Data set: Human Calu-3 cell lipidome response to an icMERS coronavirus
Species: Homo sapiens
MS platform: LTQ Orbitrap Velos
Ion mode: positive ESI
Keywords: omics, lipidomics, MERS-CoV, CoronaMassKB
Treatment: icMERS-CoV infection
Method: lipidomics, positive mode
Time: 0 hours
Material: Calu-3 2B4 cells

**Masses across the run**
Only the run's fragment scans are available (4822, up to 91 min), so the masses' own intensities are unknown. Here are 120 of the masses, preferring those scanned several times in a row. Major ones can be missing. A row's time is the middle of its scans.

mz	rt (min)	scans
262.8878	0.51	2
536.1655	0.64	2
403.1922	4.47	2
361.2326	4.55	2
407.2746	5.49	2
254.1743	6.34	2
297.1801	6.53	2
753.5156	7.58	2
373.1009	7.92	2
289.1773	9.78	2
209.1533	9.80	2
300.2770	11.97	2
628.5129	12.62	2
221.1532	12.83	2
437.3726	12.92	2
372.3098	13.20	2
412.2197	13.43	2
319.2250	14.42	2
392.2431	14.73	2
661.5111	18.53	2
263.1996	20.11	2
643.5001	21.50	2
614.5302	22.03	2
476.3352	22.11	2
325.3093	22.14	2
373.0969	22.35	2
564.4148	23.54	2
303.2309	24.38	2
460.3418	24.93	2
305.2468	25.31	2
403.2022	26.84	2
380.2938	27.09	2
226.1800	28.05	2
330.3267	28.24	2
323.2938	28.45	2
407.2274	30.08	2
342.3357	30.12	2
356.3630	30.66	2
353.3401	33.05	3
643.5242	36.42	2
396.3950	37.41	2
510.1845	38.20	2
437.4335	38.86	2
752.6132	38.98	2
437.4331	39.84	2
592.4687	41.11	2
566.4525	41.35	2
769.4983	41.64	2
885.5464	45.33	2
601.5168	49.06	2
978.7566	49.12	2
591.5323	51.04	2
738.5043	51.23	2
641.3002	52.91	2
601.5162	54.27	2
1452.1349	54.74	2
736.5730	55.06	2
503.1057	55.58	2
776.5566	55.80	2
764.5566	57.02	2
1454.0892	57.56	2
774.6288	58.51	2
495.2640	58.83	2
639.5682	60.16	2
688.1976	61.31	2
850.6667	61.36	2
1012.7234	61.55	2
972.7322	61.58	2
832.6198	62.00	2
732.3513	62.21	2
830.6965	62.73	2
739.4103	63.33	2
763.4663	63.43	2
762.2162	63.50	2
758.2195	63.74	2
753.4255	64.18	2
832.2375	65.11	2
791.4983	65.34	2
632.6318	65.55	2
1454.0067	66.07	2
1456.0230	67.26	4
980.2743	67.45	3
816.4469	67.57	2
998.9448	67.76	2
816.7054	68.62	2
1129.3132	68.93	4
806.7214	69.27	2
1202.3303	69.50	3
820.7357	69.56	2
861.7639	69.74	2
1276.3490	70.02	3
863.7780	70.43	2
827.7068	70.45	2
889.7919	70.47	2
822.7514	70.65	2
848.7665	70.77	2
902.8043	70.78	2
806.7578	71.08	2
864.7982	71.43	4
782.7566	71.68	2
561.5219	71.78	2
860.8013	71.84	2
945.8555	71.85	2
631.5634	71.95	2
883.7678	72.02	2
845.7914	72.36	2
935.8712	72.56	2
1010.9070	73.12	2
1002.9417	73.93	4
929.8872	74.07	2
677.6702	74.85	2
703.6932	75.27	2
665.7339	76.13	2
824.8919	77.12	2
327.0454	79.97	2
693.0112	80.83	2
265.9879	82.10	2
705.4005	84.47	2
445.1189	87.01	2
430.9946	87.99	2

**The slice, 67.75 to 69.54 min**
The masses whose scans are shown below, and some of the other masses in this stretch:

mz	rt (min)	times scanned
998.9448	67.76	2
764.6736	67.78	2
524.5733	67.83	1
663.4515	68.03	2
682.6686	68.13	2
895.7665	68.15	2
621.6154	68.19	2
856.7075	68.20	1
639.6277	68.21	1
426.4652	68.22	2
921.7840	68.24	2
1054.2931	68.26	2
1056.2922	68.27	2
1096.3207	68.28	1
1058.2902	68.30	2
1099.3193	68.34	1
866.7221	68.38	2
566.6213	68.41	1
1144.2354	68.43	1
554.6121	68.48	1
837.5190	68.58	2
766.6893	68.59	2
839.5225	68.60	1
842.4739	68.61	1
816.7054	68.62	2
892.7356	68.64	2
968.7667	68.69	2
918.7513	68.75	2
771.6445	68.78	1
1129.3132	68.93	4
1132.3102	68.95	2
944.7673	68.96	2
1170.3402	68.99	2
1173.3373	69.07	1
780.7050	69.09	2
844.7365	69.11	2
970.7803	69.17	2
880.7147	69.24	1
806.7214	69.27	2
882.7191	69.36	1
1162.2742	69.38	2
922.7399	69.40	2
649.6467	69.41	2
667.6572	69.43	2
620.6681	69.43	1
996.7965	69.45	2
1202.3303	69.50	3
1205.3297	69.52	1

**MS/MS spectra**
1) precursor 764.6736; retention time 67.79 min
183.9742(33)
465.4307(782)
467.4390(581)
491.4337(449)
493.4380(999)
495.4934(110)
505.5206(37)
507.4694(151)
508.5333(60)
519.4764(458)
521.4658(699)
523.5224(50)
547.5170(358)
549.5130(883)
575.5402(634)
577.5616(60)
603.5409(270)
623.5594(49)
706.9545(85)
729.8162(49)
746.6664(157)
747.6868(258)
Ion formula probably C47H90NO6+. (p = 0.59).
Peak assignments: 465.4307 C30H57O3+; 491.4337 C31H57NO3+•; 519.4764 C34H63O3+; 575.5402 C38H71O3+; 623.5594 C39H75O5+; 746.6664 C47H88NO5+ loss of H2O

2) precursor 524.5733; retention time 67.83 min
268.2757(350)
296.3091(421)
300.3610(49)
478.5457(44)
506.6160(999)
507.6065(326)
Reads as inorganic or metal-containing ion. (p = 0.80)

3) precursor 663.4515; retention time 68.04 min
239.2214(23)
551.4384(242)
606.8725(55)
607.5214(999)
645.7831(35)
Ion formula C42H64O4P+; adduct and structure open. This scan alone may not settle the call. Some main peaks are unassigned, so the spectrum may be mixed.

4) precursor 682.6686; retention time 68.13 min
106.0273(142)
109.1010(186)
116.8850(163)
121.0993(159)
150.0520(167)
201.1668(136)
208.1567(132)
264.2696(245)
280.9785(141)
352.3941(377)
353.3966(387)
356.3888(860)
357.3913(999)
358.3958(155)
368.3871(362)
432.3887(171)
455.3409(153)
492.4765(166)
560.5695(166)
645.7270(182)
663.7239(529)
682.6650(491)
Ion formula probably C43H88NO4+.

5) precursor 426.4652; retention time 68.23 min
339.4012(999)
Ion formula C28H60NO+; adduct and structure open. This scan alone may not settle the call.

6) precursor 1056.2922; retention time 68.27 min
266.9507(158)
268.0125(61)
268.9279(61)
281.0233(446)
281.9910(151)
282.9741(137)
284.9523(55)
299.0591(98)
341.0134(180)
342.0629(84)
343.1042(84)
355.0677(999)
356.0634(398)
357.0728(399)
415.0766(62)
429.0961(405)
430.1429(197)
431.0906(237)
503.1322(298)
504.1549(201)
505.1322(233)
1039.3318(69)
Reads as siloxane background ion. This scan alone may not settle the call. (p = 0.93)

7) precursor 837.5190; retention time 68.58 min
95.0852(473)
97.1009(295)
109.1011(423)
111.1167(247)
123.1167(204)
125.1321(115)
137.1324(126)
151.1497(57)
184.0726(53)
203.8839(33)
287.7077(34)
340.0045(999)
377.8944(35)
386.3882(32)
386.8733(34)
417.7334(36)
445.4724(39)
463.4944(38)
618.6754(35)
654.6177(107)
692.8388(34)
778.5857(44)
Fragments with one fitting formula: 137.1324 C10H17+, 125.1321 C9H17+, 123.1167 C9H15+, 111.1167 C8H15+, 109.1011 C8H13+, 97.1009 C7H13+, 95.0852 C7H11+.

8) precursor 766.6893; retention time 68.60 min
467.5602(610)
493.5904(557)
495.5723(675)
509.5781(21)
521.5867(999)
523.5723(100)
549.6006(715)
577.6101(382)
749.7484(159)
Ion formula C47H92NO6+; adduct and structure open. This scan alone may not settle the call.

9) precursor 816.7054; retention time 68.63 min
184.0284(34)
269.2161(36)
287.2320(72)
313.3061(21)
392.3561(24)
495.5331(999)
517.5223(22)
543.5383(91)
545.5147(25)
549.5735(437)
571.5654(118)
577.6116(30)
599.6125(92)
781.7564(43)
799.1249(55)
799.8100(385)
Ion formula probably C51H94NO6+.

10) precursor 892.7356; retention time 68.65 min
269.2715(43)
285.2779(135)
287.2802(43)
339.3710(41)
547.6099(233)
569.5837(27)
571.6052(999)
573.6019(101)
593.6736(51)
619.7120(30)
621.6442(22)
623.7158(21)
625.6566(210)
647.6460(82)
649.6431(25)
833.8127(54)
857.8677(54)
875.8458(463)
Ion formula probably C57H98NO6+. (p = 0.80).
Peak assignments: 285.2779 C18H37O2+; 647.6460 C47H83+

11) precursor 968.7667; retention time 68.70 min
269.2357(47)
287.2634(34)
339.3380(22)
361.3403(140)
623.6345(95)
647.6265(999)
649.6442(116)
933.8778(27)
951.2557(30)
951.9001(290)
Ion formula probably C63H102NO6+.

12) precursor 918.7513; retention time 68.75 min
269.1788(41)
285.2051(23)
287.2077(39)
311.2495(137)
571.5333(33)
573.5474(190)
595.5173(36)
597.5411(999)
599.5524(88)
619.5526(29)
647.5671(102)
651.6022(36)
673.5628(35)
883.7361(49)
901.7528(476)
Ion formula probably C59H100NO6+. (p = 0.80).
Peak assignments: 597.5411 C44H69+; 599.5524 C44H71+; 901.7528 C59H99NO5+•

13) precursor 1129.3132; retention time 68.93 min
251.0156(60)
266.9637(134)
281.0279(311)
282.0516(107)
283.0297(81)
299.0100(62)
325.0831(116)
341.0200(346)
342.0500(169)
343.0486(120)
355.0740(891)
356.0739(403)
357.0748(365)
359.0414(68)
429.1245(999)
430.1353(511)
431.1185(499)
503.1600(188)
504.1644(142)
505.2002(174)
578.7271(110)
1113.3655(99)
Reads as siloxane background ion. This scan alone may not settle the call. (p = 0.93)

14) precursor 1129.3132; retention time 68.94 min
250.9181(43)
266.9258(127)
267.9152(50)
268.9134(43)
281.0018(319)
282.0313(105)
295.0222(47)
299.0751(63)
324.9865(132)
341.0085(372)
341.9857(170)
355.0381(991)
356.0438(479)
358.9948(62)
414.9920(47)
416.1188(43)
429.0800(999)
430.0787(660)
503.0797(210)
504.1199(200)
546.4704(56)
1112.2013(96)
Reads as siloxane background ion. This scan alone may not settle the call. (p = 0.93)

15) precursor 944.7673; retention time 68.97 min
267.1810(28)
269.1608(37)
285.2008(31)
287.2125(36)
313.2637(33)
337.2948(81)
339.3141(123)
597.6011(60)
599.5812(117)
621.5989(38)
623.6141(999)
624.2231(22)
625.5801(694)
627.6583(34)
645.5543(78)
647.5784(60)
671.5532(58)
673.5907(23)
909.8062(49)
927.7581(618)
Ion formula probably C61H102NO6+. (p = 0.81). Class: Glycerolipids.
Peak assignments: 623.6141 C44H79O+; 625.5801 C42H75NO2+•; 647.5784 C45H75O2+

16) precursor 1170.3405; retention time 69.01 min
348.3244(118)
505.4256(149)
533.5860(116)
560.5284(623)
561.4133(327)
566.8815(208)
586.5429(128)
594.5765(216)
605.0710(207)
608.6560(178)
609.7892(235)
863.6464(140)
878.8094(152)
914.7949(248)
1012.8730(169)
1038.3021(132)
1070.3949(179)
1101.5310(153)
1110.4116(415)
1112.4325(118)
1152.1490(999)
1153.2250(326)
Neutral losses: C5H8O4 to 1038.3021.

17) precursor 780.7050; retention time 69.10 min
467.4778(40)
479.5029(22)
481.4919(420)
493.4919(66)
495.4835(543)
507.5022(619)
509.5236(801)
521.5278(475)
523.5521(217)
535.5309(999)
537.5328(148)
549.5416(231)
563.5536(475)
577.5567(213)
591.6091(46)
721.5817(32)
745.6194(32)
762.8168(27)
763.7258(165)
Ion formula probably C48H94NO6+.

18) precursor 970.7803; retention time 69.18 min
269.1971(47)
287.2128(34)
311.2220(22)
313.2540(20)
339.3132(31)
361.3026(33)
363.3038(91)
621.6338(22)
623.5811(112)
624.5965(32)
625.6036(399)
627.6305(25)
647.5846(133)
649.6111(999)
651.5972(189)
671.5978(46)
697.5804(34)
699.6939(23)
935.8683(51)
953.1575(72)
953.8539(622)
Ion C63H104NO6+, likely [M+NH4]+ of C63H100O6; structure open. (p = 0.93). Class: Glycerolipids. This scan alone may not settle the call.
Peak assignments: 363.3038 C27H39+; 647.5846 C41H77NO4+•; 649.6111 C42H81O4+; 651.5972 C44H77NO2+•; 671.5978 C44H79O4+

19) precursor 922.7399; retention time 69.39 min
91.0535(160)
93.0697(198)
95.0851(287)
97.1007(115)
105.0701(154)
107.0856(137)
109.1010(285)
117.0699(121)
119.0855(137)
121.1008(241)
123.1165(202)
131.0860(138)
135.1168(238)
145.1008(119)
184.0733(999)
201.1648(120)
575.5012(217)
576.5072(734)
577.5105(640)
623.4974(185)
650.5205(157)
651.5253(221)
Fragments with one fitting formula: 145.1008 C11H13+, 135.1168 C10H15+, 131.0860 C10H11+, 123.1165 C9H15+, 121.1008 C9H13+, 119.0855 C9H11+, 117.0699 C9H9+, 109.1010 C8H13+, 107.0856 C8H11+, 105.0701 C8H9+, 97.1007 C7H13+, 95.0851 C7H11+, 93.0697 C7H9+, 91.0535 C7H7+.

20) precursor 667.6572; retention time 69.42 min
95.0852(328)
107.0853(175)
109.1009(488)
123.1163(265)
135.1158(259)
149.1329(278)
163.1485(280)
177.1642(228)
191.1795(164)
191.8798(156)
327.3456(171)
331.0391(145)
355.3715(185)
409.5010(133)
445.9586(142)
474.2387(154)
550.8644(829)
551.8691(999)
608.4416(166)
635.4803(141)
Ion formula probably C43H87O4+. This scan alone may not settle the call.

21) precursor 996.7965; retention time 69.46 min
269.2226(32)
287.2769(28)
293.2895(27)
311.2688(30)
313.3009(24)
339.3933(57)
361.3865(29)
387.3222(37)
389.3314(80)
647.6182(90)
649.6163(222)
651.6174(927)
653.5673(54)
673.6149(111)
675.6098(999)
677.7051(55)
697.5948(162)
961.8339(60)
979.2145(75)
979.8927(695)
Ion formula probably C65H106NO6+. (p = 0.77). Class: Glycerolipids.
Peak assignments: 649.6163 C45H79NO+•; 653.5673 C47H73O+; 673.6149 C44H81O4+; 675.6098 C47H79O2+; 697.5948 C49H77O2+

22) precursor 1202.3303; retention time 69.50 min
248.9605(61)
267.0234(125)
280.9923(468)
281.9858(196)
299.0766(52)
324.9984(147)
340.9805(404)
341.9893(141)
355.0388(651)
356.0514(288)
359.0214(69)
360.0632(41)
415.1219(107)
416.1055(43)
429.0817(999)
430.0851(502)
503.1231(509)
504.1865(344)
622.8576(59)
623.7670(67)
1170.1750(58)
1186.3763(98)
Reads as siloxane background ion. This scan alone may not settle the call. (p = 0.93)

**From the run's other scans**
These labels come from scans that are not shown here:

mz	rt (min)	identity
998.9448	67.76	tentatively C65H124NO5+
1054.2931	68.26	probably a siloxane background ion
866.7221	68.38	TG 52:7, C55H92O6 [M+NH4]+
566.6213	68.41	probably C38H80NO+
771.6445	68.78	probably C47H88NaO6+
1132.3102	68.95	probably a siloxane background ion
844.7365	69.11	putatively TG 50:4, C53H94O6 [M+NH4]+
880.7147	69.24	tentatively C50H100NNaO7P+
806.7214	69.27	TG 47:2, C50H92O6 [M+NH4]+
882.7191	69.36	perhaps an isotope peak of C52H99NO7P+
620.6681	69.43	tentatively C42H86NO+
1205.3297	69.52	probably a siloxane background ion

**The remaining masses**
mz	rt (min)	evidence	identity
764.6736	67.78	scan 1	tentatively C47H90NO6+
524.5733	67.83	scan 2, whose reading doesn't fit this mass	no label
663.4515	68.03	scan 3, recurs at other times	probably C42H64O4P+ (the spectrum may be mixed) (perhaps background, or a peak's tail)
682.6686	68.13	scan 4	tentatively C43H88NO4+
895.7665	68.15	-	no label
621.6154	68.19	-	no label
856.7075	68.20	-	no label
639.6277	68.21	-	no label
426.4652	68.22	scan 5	probably C28H60NO+
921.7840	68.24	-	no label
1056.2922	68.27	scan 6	probably a siloxane background ion
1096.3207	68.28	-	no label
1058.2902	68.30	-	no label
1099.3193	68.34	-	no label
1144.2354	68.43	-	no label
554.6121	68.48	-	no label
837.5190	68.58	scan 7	no label
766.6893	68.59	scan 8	probably C47H92NO6+
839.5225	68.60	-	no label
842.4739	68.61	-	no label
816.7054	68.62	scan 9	tentatively C51H94NO6+
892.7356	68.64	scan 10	tentatively C57H98NO6+
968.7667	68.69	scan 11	tentatively C63H102NO6+
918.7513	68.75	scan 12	tentatively C59H100NO6+
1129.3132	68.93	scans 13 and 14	probably a siloxane background ion
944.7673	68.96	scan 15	tentatively C61H102NO6+
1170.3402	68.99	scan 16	no label
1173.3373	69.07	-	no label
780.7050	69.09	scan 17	tentatively C48H94NO6+
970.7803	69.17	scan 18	probably C63H100O6 [M+NH4]+
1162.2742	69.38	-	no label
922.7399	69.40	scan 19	no label
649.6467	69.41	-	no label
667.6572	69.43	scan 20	tentatively C43H87O4+
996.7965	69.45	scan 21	tentatively C65H106NO6+
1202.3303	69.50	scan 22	probably a siloxane background ion